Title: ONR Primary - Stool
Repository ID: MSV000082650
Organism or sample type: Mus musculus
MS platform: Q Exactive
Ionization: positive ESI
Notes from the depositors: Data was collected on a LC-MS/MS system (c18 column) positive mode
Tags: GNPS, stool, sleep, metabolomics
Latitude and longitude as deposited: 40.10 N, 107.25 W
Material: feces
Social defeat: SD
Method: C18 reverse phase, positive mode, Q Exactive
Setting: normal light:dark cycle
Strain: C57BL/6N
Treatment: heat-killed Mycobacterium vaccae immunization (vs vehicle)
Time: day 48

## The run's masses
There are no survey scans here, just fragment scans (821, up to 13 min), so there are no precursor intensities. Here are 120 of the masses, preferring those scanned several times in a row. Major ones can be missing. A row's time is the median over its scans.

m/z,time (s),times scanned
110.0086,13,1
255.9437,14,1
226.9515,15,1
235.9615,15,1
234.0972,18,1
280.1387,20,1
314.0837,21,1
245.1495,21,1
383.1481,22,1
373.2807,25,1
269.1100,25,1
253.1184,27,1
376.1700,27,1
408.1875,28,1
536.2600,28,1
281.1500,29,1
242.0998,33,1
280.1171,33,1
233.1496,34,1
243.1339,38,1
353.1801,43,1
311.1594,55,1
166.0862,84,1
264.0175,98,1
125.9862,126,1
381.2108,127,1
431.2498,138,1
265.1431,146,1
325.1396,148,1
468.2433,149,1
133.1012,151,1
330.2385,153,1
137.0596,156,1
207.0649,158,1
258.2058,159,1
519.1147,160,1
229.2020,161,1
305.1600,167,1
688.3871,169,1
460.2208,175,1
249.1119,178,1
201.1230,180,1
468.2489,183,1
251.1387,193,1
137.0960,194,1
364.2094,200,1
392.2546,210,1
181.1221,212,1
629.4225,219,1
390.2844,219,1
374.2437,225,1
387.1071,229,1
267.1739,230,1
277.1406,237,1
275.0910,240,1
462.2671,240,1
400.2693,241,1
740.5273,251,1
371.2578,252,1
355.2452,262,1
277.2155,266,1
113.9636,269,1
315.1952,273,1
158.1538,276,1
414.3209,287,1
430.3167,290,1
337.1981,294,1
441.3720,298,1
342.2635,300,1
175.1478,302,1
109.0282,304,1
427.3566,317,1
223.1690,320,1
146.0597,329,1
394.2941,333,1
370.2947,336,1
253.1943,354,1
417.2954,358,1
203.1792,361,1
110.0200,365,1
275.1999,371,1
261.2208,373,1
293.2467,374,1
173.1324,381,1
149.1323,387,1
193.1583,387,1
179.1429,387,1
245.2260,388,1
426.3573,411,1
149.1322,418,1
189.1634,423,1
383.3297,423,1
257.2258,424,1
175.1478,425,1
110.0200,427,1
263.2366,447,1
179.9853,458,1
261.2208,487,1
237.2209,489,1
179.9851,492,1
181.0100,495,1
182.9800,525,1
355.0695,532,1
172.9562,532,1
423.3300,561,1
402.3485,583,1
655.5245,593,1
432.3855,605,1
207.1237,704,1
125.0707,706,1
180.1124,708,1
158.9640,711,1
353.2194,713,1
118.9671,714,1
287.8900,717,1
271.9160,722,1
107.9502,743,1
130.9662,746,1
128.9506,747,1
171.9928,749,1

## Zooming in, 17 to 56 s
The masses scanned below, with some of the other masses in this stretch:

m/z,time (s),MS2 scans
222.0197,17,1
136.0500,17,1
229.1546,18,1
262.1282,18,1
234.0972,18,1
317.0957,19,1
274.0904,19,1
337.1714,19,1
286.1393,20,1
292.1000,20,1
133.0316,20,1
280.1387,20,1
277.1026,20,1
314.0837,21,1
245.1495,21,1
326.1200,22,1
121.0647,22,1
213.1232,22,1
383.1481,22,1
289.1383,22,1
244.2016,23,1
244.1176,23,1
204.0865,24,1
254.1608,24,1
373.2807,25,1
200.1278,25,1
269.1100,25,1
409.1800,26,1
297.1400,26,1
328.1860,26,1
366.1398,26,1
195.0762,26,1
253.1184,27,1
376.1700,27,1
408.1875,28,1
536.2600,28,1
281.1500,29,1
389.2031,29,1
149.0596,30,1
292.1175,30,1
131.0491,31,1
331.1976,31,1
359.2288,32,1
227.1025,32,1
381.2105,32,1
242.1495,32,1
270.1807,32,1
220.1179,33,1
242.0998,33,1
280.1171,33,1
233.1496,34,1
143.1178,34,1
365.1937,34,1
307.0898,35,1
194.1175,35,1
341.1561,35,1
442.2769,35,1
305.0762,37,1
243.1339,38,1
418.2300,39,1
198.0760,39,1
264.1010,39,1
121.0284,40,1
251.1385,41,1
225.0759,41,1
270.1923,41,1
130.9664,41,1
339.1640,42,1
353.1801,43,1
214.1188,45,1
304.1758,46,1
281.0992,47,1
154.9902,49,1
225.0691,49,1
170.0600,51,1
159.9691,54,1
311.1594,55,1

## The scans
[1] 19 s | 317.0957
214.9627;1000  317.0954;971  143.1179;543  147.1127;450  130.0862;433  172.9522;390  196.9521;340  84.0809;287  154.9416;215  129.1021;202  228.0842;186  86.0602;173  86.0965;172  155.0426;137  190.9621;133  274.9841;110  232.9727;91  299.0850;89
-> Likely formula C10H18N2O8 ([M+Na]+, ion C10H18N2NaO8+). This scan alone may not settle the call.
Candidates for C10H18N2O8 [M+Na]+, with the chance of each:
- NC(=O)CC(NC(C=O)C(O)C(O)C(O)CO)C(=O)O (in silico), p=6%
- NC(=O)CC(NC1OC(CO)C(O)C(O)C1O)C(=O)O, p=6%
- NC(=O)CC(NCC1(O)OCC(O)C(O)C1O)C(=O)O, p=4%
- NC(=O)CC(NC1C(O)OC(CO)C(O)C1O)C(=O)O (in silico), p=3%
- something else, p=81%
Annotated peaks:
- m/z 84.0809 C5H10N+
- m/z 86.0602 C4H8NO+
- m/z 86.0965 C5H12N+
- m/z 129.1021 C6H13N2O+
- m/z 130.0862 C6H12NO2+
- m/z 143.1179 C7H15N2O+
- m/z 147.1127 C6H15N2O2+
- m/z 155.0426 C4H8N2NaO3+
- m/z 228.0842 C8H15NNaO5+ (loss of C2H3NO3)
- m/z 299.0850 C10H16N2NaO7+ (loss of H2O)
- m/z 317.0954 precursor

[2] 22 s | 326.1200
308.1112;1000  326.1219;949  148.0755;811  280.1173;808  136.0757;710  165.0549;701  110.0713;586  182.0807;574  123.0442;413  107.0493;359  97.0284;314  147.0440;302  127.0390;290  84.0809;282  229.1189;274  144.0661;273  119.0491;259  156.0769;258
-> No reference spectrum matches. No formula scored well. Low-mass fragments fit 156.0769 C6H10N3O2+, 144.0661 C6H10NO3+, 136.0757 C8H10NO+, 127.0390 C6H7O3+, 123.0442 C7H7O2+, 110.0713 C5H8N3+, 107.0493 C7H7O+, 97.0284 C5H5O2+, 84.0809 C5H10N+.

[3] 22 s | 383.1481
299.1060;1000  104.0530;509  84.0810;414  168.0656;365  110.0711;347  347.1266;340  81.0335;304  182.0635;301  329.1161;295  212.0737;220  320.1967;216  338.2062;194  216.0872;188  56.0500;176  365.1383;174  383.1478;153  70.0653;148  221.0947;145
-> Likely formula C14H26N2O8S ([M+H]+, ion C14H27N2O8S+). Likely class: Carboxylic acids and derivatives. This scan alone may not settle the call.
Candidates for C14H26N2O8S [M+H]+, with the chance of each:
- CSCCC(NCC(=O)C(O)C(O)C(O)CO)C(=O)NC(C)C(=O)O (in silico), p=7%
- CSCCC(NC(=O)C(C)NCC(=O)C(O)C(O)C(O)CO)C(=O)O (in silico), p=3%
- something else, p=90%
Annotated peaks:
- m/z 56.0500 C3H6N+
- m/z 70.0653 C4H8N+
- m/z 81.0335 C5H5O+
- m/z 84.0810 C5H10N+
- m/z 104.0530 C4H10NS+
- m/z 168.0656 C8H10NO3+
- m/z 182.0635 C9H12NOS+
- m/z 216.0872 C9H14NO5+
- m/z 221.0947 C8H17N2O3S+
- m/z 299.1060 C13H19N2O4S+
- m/z 329.1161 C14H21N2O5S+ (loss of 3 H2O)
- m/z 347.1266 C14H23N2O6S+ (loss of 2 H2O)
- m/z 365.1383 C14H25N2O7S+ (loss of H2O)
- m/z 383.1478 precursor

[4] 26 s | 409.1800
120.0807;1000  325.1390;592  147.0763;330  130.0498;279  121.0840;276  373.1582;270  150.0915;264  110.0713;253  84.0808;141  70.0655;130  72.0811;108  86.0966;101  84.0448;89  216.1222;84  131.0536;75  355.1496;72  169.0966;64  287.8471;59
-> Likely formula C16H28N2O10 ([M+H]+, ion C16H29N2O10+). This scan alone may not settle the call.
Annotated peaks:
- m/z 70.0655 C4H8N+
- m/z 72.0811 C4H10N+
- m/z 84.0448 C4H6NO+
- m/z 84.0808 C5H10N+
- m/z 86.0966 C5H12N+
- m/z 120.0807 C8H10N+
- m/z 130.0498 C5H8NO3+
- m/z 147.0763 C5H11N2O3+
- m/z 150.0915 C9H12NO+
- m/z 169.0966 C8H13N2O2+
- m/z 216.1222 C10H18NO4+
- m/z 325.1390 C15H21N2O6+
- m/z 355.1496 C16H23N2O7+ (loss of 3 H2O)

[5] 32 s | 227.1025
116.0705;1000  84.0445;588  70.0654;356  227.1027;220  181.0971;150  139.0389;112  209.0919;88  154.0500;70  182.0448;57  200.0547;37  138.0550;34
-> C10H14N2O4, seen as [M+H]+. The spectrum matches PyroGlu-Pro, O=C1CCC(C(=O)N2CCCC2C(=O)O)N1 (MSI level 2). Compound class: Organic acids and derivatives > Carboxylic acids and derivatives.
Annotated peaks:
- m/z 70.0654 C4H8N+ pyrrolinium (proline/pyrrolidine immonium)
- m/z 84.0445 C4H6NO+ (*C1CCC(=O)N1)
- m/z 116.0705 C5H10NO2+
- m/z 138.0550 C7H8NO2+ (loss of C3H7NO2)
- m/z 139.0389 C7H7O3+ (loss of C3H8N2O)
- m/z 154.0500 C7H8NO3+ (loss of C3H7NO)
- m/z 181.0971 C9H13N2O2+ (loss of CH2O2)
- m/z 182.0448 C8H8NO4+ (loss of C2H7N)
- m/z 209.0919 C10H13N2O3+ (loss of H2O)
- m/z 227.1027 precursor

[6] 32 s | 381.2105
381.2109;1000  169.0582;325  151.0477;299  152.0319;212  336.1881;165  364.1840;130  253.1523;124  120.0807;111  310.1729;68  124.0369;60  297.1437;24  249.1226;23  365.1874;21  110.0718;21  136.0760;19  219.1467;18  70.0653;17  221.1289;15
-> Likely formula C16H30N4O5 ([M+Na]+, ion C16H30N4NaO5+).
Annotated peaks:
- m/z 70.0653 C4H8N+
- m/z 110.0718 C5H8N3+
- m/z 120.0807 C8H10N+
- m/z 124.0369 C4H7NNaO2+
- m/z 136.0760 C8H10NO+
- m/z 151.0477 C5H8N2NaO2+
- m/z 152.0319 C5H7NNaO3+
- m/z 169.0582 C5H10N2NaO3+
- m/z 219.1467 C11H20N2NaO+
- m/z 221.1289 C12H17N2O2+
- m/z 249.1226 C13H17N2O3+
- m/z 253.1523 C11H22N2NaO3+
- m/z 297.1437 C14H21N2O5+
- m/z 310.1729 C13H25N3NaO4+ (loss of C3H5NO)
- m/z 336.1881 C15H27N3NaO4+ (loss of CH3NO)
- m/z 364.1840 C16H27N3NaO5+ (loss of NH3)
- m/z 381.2109 precursor

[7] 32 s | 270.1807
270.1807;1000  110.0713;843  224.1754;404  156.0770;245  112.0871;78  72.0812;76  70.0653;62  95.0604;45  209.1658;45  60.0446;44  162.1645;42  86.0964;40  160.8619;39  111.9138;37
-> Likely formula C13H23N3O3 ([M+H]+, ion C13H24N3O3+). Likely class: Carboxylic acids and derivatives.
Annotated peaks:
- m/z 60.0446 C2H6NO+
- m/z 70.0653 C4H8N+
- m/z 72.0812 C4H10N+
- m/z 86.0964 C5H12N+
- m/z 95.0604 C5H7N2+
- m/z 110.0713 C5H8N3+
- m/z 112.0871 C5H10N3+
- m/z 156.0770 C6H10N3O2+
- m/z 224.1754 C12H22N3O+ (loss of CH2O2)
- m/z 270.1807 precursor

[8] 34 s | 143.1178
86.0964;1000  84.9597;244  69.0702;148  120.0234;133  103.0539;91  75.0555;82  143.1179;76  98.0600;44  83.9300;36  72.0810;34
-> Likely formula C7H14N2O ([M+H]+, ion C7H15N2O+).
Annotated peaks:
- m/z 69.0702 C5H9+ (loss of C2H6N2O)
- m/z 75.0555 C2H7N2O+ (loss of C5H8)
- m/z 86.0964 C5H12N+ (loss of C2H3NO)
- m/z 98.0600 C5H8NO+ (loss of C2H7N)
- m/z 143.1179 precursor

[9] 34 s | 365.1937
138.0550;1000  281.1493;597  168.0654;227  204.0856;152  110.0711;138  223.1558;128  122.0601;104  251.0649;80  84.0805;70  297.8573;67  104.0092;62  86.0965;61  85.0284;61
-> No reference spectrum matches. No formula scored well. Low-mass fragments fit 138.0550 C7H8NO2+, 122.0601 C7H8NO+, 110.0711 C5H8N3+, 86.0965 C5H12N+, 85.0284 C4H5O2+, 84.0805 C5H10N+.

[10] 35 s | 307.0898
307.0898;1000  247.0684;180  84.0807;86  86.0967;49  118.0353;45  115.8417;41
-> Ion formula C12H16N2NaO6+; adduct and structure open.
Annotated peaks:
- m/z 84.0807 C5H10N+
- m/z 86.0967 C5H12N+
- m/z 247.0684 C10H12N2NaO4+ (loss of C2H4O2)
- m/z 307.0898 precursor

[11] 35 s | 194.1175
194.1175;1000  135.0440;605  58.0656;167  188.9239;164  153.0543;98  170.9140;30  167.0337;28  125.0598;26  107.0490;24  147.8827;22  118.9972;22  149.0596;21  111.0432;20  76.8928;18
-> Tentatively (4-carboxyphenyl)methyl-trimethylazanium, C[N+](C)(C)Cc1ccc(C(=O)O)cc1 or a related isomer (C11H16NO2, [M]+).
Candidates for C11H16NO2 [M]+, with the chance of each:
- (4-carboxyphenyl)methyl-trimethylazanium, C[N+](C)(C)Cc1ccc(C(=O)O)cc1, p=38%
- (3-carboxyphenyl)methyl-trimethylazanium, C[N+](C)(C)Cc1cccc(C(=O)O)c1, p=3%
- something else, p=59%
Annotated peaks:
- m/z 58.0656 C3H8N+
- m/z 125.0598 C7H9O2+ (loss of C4H7N)
- m/z 135.0440 C8H7O2+ (loss of C3H9N)
- m/z 194.1175 precursor

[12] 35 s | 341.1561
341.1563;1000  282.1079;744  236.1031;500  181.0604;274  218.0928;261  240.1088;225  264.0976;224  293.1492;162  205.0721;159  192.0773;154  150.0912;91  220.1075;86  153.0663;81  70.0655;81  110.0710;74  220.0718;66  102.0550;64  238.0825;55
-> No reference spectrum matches. Formula candidates: C13H21N6O5+, score 0.25. Low-mass fragments fit 110.0710 C5H8N3+, 102.0550 C4H8NO2+, 70.0655 C4H8N+.

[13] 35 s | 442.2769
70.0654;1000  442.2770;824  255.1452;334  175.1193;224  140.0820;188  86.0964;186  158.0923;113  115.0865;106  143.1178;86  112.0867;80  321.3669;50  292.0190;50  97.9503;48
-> Likely formula C19H35N7O5 ([M+H]+, ion C19H36N7O5+).
Annotated peaks:
- m/z 70.0654 C4H8N+
- m/z 86.0964 C5H12N+
- m/z 112.0867 C5H10N3+
- m/z 115.0865 C5H11N2O+
- m/z 140.0820 C6H10N3O+
- m/z 143.1178 C7H15N2O+
- m/z 158.0923 C6H12N3O2+
- m/z 175.1193 C6H15N4O2+
- m/z 255.1452 C11H19N4O3+
- m/z 442.2770 precursor

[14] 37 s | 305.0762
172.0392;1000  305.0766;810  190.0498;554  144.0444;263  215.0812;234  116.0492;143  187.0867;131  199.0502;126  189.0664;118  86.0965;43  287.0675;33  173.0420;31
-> Tentatively 2-(2-oxo-1,2-dihydroquinoline-4-carboxamido)succinic acid, O=C(O)CC(NC(=O)c1cc(O)nc2ccccc12)C(=O)O or a related isomer (C14H12N2O6, [M+H]+). Likely class: Carboxylic acids and derivatives.
Candidates for C14H12N2O6 [M+H]+, with the chance of each:
- 2-(2-oxo-1,2-dihydroquinoline-4-carboxamido)succinic acid, O=C(O)CC(NC(=O)c1cc(O)nc2ccccc12)C(=O)O, p=25%
- something else, p=75%
Annotated peaks:
- m/z 116.0492 C8H6N+
- m/z 144.0444 C9H6NO+
- m/z 172.0392 C10H6NO2+
- m/z 187.0867 C11H11N2O+
- m/z 189.0664 C10H9N2O2+
- m/z 190.0498 C10H8NO3+
- m/z 199.0502 C11H7N2O2+
- m/z 215.0812 C12H11N2O2+ (loss of C2H2O4)
- m/z 305.0766 precursor

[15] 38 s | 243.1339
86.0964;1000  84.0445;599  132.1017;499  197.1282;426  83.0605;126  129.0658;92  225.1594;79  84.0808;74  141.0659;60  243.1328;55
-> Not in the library, but it fragments like Pyroglutamylvaline (CC(C)C(NC(=O)C1CCC(=O)N1)C(=O)O) offset by +14.0157 = +CH2. That gives C11H18N2O4 ([M+H]+). Likely change: one more CH2 (methylated form or homolog). The scaffold is a hypothesis.
Annotated peaks:
- m/z 84.0445 C4H6NO+
- m/z 84.0808 C5H10N+
- m/z 86.0964 C5H12N+
- m/z 129.0658 C5H9N2O2+
- m/z 132.1017 C6H14NO2+
- m/z 197.1282 C10H17N2O2+ (loss of CH2O2)
- m/z 243.1328 precursor

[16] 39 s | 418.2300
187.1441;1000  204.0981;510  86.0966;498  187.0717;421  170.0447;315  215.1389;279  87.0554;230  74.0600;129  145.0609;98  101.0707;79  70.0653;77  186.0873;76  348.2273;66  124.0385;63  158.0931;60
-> Likely formula C17H31N5O7 ([M+H]+, ion C17H32N5O7+). Likely class: Polypeptides.
Candidates for C17H31N5O7 [M+H]+, with the chance of each:
- CC(C)CC(NC(=O)C(N)C(C)O)C(=O)NC(CC(N)=O)C(=O)NC(C)C(=O)O (in silico), p=10%
- CCC(C)C(NC(=O)C(N)C(C)O)C(=O)NC(CC(N)=O)C(=O)NC(C)C(=O)O (in silico), p=4%
- something else, p=86%
Annotated peaks:
- m/z 70.0653 C4H8N+
- m/z 74.0600 C3H8NO+
- m/z 86.0966 C5H12N+
- m/z 87.0554 C3H7N2O+
- m/z 101.0707 C4H9N2O+
- m/z 124.0385 C6H6NO2+
- m/z 145.0609 C5H9N2O3+
- m/z 158.0931 C6H12N3O2+
- m/z 170.0447 C7H8NO4+
- m/z 186.0873 C7H12N3O3+
- m/z 187.0717 C7H11N2O4+
- m/z 187.1441 C9H19N2O2+
- m/z 204.0981 C7H14N3O4+
- m/z 215.1389 C10H19N2O3+

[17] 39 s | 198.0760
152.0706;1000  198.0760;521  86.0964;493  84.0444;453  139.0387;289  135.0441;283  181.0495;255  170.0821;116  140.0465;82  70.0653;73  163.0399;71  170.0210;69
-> Ion formula C9H12NO4+; adduct and structure open.
Annotated peaks:
- m/z 70.0653 C4H8N+
- m/z 84.0444 C4H6NO+
- m/z 135.0441 C8H7O2+ (loss of CH5NO2)
- m/z 139.0387 C7H7O3+ (loss of C2H5NO)
- m/z 152.0706 C8H10NO2+ (loss of CH2O2)
- m/z 163.0399 C9H7O3+ (loss of H2O + NH3)
- m/z 170.0821 C8H12NO3+ (loss of CO)
- m/z 181.0495 C9H9O4+ (loss of NH3)
- m/z 198.0760 precursor

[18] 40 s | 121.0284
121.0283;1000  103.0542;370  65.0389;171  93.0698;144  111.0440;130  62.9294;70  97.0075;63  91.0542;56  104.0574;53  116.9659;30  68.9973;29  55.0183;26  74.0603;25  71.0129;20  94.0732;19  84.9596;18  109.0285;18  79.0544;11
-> Ion formula C7H5O2+; adduct and structure open.

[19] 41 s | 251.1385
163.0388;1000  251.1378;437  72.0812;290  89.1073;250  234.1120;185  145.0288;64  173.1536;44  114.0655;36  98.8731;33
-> Level 3: C13H18N2O3 | [M+H]+ | Caffeoyl putrescin or isomer | NCCCCNC(=O)C=Cc1ccc(O)c(O)c1. (Phenylpropanoids and polyketides > Cinnamic acids and derivatives).
Annotated peaks:
- m/z 72.0812 C4H10N+
- m/z 89.1073 C4H13N2+
- m/z 163.0388 C9H7O3+ (loss of C4H12N2)
- m/z 234.1120 C13H16NO3+ (loss of NH3)
- m/z 251.1378 precursor

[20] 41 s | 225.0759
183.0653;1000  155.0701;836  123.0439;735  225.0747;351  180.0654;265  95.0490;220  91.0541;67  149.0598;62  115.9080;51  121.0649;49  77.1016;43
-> Likely formula C11H12O5 ([M+H]+, ion C11H13O5+). Likely class: Phenol esters.
Candidates for C11H12O5 [M+H]+, with the chance of each:
- COc1cc(C=O)cc(OC)c1OC(C)=O, p=49%
- something else, p=51%
Annotated peaks:
- m/z 91.0541 C7H7+
- m/z 95.0490 C6H7O+
- m/z 121.0649 C8H9O+
- m/z 123.0439 C7H7O2+
- m/z 149.0598 C9H9O2+ (loss of C2H4O3)
- m/z 155.0701 C8H11O3+ (loss of C3H2O2)
- m/z 183.0653 C9H11O4+ (loss of C2H2O)
- m/z 225.0747 precursor

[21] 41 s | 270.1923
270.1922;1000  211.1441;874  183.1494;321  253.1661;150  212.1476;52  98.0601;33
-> Tentatively cyclo(L-Leu-Arg), CC(C)CC1NC(=O)C(CCCNC(=N)N)NC1=O or a related isomer (C12H23N5O2, [M+H]+). Likely class: Carboxylic acids and derivatives.
Candidates for C12H23N5O2 [M+H]+, with the chance of each:
- cyclo(L-Leu-Arg), CC(C)CC1NC(=O)C(CCCNC(=N)N)NC1=O, p=36%
- CCC(C)C1NC(=O)C(CCCNC(=N)N)NC1=O (in silico), p=8%
- something else, p=56%
Annotated peaks:
- m/z 183.1494 C10H19N2O+ (loss of C2H5N3O)
- m/z 211.1441 C11H19N2O2+ (loss of CH5N3)
- m/z 253.1661 C12H21N4O2+ (loss of NH3)
- m/z 270.1922 precursor

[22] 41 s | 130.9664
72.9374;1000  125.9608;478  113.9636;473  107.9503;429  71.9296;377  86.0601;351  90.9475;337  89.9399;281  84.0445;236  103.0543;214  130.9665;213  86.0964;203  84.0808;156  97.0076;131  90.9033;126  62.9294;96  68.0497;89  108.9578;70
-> Reads as inorganic or metal-containing ion.

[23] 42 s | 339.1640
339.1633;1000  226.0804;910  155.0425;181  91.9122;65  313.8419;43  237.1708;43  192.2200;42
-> Likely formula C13H24N4O5 ([M+Na]+, ion C13H24N4NaO5+). This scan alone may not settle the call.
Annotated peaks:
- m/z 155.0425 C4H8N2NaO3+
- m/z 226.0804 C7H13N3NaO4+
- m/z 237.1708 C12H21N4O+
- m/z 339.1633 precursor

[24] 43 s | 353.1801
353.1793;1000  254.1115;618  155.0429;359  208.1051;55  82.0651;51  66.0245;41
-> Tentatively Asn-Val-Val, CC(C)C(NC(=O)C(NC(=O)C(N)CC(N)=O)C(C)C)C(=O)O or a related isomer (C14H26N4O5, [M+Na]+). Likely class: Polypeptides.
Annotated peaks:
- m/z 82.0651 C5H8N+
- m/z 155.0429 C4H8N2NaO3+
- m/z 208.1051 C8H15N3NaO2+
- m/z 254.1115 C9H17N3NaO4+ (loss of C5H9NO)
- m/z 353.1793 precursor

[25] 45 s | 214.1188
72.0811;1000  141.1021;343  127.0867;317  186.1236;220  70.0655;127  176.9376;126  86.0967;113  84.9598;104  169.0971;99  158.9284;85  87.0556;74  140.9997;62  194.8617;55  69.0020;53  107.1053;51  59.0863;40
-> Ion formula C9H16N3O3+; adduct and structure open. Likely class: Carboxylic acids and derivatives.
Candidates, with the chance of each:
- Asn-Val, CC(C)C(NC(=O)C(N)CC(N)=O)C(=O)O as [M+H-H2O]+, p=14%
- 2-[(2S,5S)-3,6-dioxo-5-propan-2-ylpiperazin-2-yl]acetamide, CC(C)C1NC(=O)C(CC(N)=O)NC1=O as [M+H]+ (in silico), p=7%
- something else, p=79%
Annotated peaks:
- m/z 59.0863 C4H11+
- m/z 70.0655 C4H8N+
- m/z 72.0811 C4H10N+
- m/z 86.0967 C5H12N+
- m/z 87.0556 C3H7N2O+
- m/z 127.0867 C6H11N2O+ (loss of C3H5NO2)
- m/z 141.1021 C7H13N2O+ (loss of C2H3NO2)
- m/z 169.0971 C8H13N2O2+ (loss of CH3NO)
- m/z 186.1236 C8H16N3O2+ (loss of CO)

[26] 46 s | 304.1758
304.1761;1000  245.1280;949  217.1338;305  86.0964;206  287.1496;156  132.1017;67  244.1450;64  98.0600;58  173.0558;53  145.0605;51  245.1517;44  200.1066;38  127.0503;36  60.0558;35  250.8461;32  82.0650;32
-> Likely N=C(N)NCCCC1NC(=O)C(Cc2ccccc2)NC1=O or a close isomer (C15H21N5O2, [M+H]+). Likely class: Carboxylic acids and derivatives.
Annotated peaks:
- m/z 86.0964 C5H12N+
- m/z 98.0600 C5H8NO+
- m/z 132.1017 C6H14NO2+
- m/z 217.1338 C13H17N2O+ (loss of C2H5N3O)
- m/z 244.1450 C14H18N3O+ (loss of CH4N2O)
- m/z 245.1280 C14H17N2O2+ (loss of CH5N3)
- m/z 287.1496 C15H19N4O2+ (loss of NH3)
- m/z 304.1761 precursor

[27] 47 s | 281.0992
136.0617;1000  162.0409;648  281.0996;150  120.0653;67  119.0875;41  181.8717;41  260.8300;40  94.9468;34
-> Likely formula C10H12N6O4 ([M+H]+, ion C10H13N6O4+).
Candidates for C10H12N6O4 [M+H]+, with the chance of each:
- 3-hydroxy-2-(7H-purin-6-ylcarbamoylamino)butanoic acid, CC(O)C(NC(=O)Nc1ncnc2nc[nH]c12)C(=O)O, p=58%
- something else, p=42%
Annotated peaks:
- m/z 120.0653 C4H10NO3+
- m/z 136.0617 C5H6N5+
- m/z 162.0409 C6H4N5O+
- m/z 281.0996 precursor

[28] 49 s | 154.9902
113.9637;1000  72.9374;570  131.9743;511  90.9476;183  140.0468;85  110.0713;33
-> Reads as inorganic or metal-containing ion.

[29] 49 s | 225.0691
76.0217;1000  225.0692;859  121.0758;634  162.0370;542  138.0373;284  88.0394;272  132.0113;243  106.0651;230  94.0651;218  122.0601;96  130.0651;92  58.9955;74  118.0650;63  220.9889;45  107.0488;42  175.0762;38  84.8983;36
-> C10H13N2O2S+ fits the precursor's mass; [M+H]+ of C10H12N2O2S. Structure not assigned.
Annotated peaks:
- m/z 58.9955 C2H3S+
- m/z 76.0217 C2H6NS+
- m/z 88.0394 C3H6NO2+
- m/z 94.0651 C6H8N+
- m/z 106.0651 C7H8N+
- m/z 107.0488 C7H7O+
- m/z 118.0650 C8H8N+
- m/z 121.0758 C7H9N2+
- m/z 122.0601 C7H8NO+
- m/z 130.0651 C9H8N+ (loss of CH5NO2S)
- m/z 132.0113 C4H6NO2S+ (loss of C6H7N)
- m/z 138.0373 C7H8NS+ (loss of C3H5NO2)
- m/z 162.0370 C9H8NS+ (loss of CH5NO2)
- m/z 225.0692 precursor

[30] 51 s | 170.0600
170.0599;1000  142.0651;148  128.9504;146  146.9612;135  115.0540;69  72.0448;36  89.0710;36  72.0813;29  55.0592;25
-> Ion formula C11H8NO+; adduct and structure open.

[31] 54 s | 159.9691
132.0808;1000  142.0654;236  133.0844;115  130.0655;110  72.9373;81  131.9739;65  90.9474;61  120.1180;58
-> Reads as inorganic or metal-containing ion. This scan alone may not settle the call.

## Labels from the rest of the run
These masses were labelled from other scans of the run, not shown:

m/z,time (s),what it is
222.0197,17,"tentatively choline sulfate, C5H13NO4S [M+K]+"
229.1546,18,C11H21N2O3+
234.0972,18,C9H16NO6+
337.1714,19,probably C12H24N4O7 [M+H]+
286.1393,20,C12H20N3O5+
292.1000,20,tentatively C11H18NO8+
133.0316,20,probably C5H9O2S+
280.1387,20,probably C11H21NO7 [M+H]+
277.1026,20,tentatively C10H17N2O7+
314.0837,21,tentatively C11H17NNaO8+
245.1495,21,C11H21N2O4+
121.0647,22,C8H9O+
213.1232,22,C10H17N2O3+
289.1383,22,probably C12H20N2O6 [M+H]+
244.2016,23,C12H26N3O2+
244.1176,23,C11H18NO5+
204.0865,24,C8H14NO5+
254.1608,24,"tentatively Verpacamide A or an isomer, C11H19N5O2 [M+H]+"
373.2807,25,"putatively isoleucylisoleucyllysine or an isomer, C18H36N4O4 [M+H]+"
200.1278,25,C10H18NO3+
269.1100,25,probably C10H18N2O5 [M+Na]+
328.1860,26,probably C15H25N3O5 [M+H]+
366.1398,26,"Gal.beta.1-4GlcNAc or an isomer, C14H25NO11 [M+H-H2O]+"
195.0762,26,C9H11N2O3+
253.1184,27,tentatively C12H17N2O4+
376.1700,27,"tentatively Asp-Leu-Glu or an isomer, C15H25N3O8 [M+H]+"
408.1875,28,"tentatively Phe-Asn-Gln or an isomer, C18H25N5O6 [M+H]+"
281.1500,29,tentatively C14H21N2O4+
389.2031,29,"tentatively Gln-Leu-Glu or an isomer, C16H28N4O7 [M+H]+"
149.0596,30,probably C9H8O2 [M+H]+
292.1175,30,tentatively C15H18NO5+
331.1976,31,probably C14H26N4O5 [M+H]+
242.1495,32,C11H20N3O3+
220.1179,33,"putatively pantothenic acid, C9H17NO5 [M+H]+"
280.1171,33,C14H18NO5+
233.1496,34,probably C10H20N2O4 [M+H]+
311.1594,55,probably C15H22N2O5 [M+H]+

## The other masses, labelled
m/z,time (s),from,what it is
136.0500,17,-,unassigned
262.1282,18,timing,probably [M+H-H2O]+ of the molecule that gives 280.1387 (C11H21NO7)
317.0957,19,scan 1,probably C10H18N2O8 [M+Na]+
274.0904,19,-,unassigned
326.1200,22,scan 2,unassigned
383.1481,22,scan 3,probably C14H26N2O8S [M+H]+
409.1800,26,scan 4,probably C16H28N2O10 [M+H]+
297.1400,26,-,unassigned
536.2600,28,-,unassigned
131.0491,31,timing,probably [M+H-H2O]+ of the molecule that gives 149.0596 (C9H8O2)
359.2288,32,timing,probably [M+H]+ of the molecule that gives 381.2105 (C16H30N4O5)
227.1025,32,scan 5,"putatively PyroGlu-Pro, C10H14N2O4 [M+H]+"
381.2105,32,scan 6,probably C16H30N4O5 [M+Na]+
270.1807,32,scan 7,probably C13H23N3O3 [M+H]+
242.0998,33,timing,probably [M+Na]+ of the molecule that gives 220.1179 (putatively pantothenic acid)
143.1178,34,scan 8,probably C7H14N2O [M+H]+
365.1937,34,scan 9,unassigned
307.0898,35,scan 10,C12H16N2NaO6+
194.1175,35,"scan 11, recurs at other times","tentatively (4-carboxyphenyl)methyl-trimethylazanium or an isomer, C11H16NO2 [M]+, usually a lab contaminant (perhaps background, or a peak's tail)"
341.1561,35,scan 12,unassigned
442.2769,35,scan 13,probably C19H35N7O5 [M+H]+
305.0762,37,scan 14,"tentatively 2-(2-oxo-1,2-dihydroquinoline-4-carboxamido)succinic acid or an isomer, C14H12N2O6 [M+H]+"
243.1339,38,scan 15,probably C11H18N2O4 [M+H]+
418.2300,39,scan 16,probably C17H31N5O7 [M+H]+
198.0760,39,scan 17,C9H12NO4+
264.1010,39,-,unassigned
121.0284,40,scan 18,probably C7H5O2+
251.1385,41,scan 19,"tentatively Caffeoyl putrescin or an isomer, C13H18N2O3 [M+H]+"
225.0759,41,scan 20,probably C11H12O5 [M+H]+
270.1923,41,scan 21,"tentatively cyclo(L-Leu-Arg) or an isomer, C12H23N5O2 [M+H]+"
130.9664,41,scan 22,probably an inorganic or metal-containing ion
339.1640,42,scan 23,probably C13H24N4O5 [M+Na]+
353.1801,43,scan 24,"tentatively Asn-Val-Val or an isomer, C14H26N4O5 [M+Na]+"
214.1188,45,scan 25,C9H16N3O3+
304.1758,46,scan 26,"likely N=C(N)NCCCC1NC(=O)C(Cc2ccccc2)NC1=O or an isomer, C15H21N5O2 [M+H]+"
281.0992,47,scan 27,probably C10H12N6O4 [M+H]+
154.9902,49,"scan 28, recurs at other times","probably an inorganic or metal-containing ion (perhaps background, or a peak's tail)"
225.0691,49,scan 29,probably C10H12N2O2S [M+H]+
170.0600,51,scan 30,probably C11H8NO+
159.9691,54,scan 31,probably an inorganic or metal-containing ion

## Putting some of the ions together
- At 20 s, 2 masses probably come from one molecule, C11H21NO7: 280.1387 [M+H]+ and 262.1282 [M+H-H2O]+.
- At 30 s, 2 masses probably come from one molecule, C9H8O2: 149.0596 [M+H]+ and 131.0491 [M+H-H2O]+.
- At 32 s, 2 masses probably come from one molecule, C16H30N4O5: 381.2105 [M+Na]+ and 359.2288 [M+H]+.
- At 33 s, 2 masses probably come from one molecule, putatively pantothenic acid (C9H17NO5): 220.1179 [M+H]+ and 242.0998 [M+Na]+.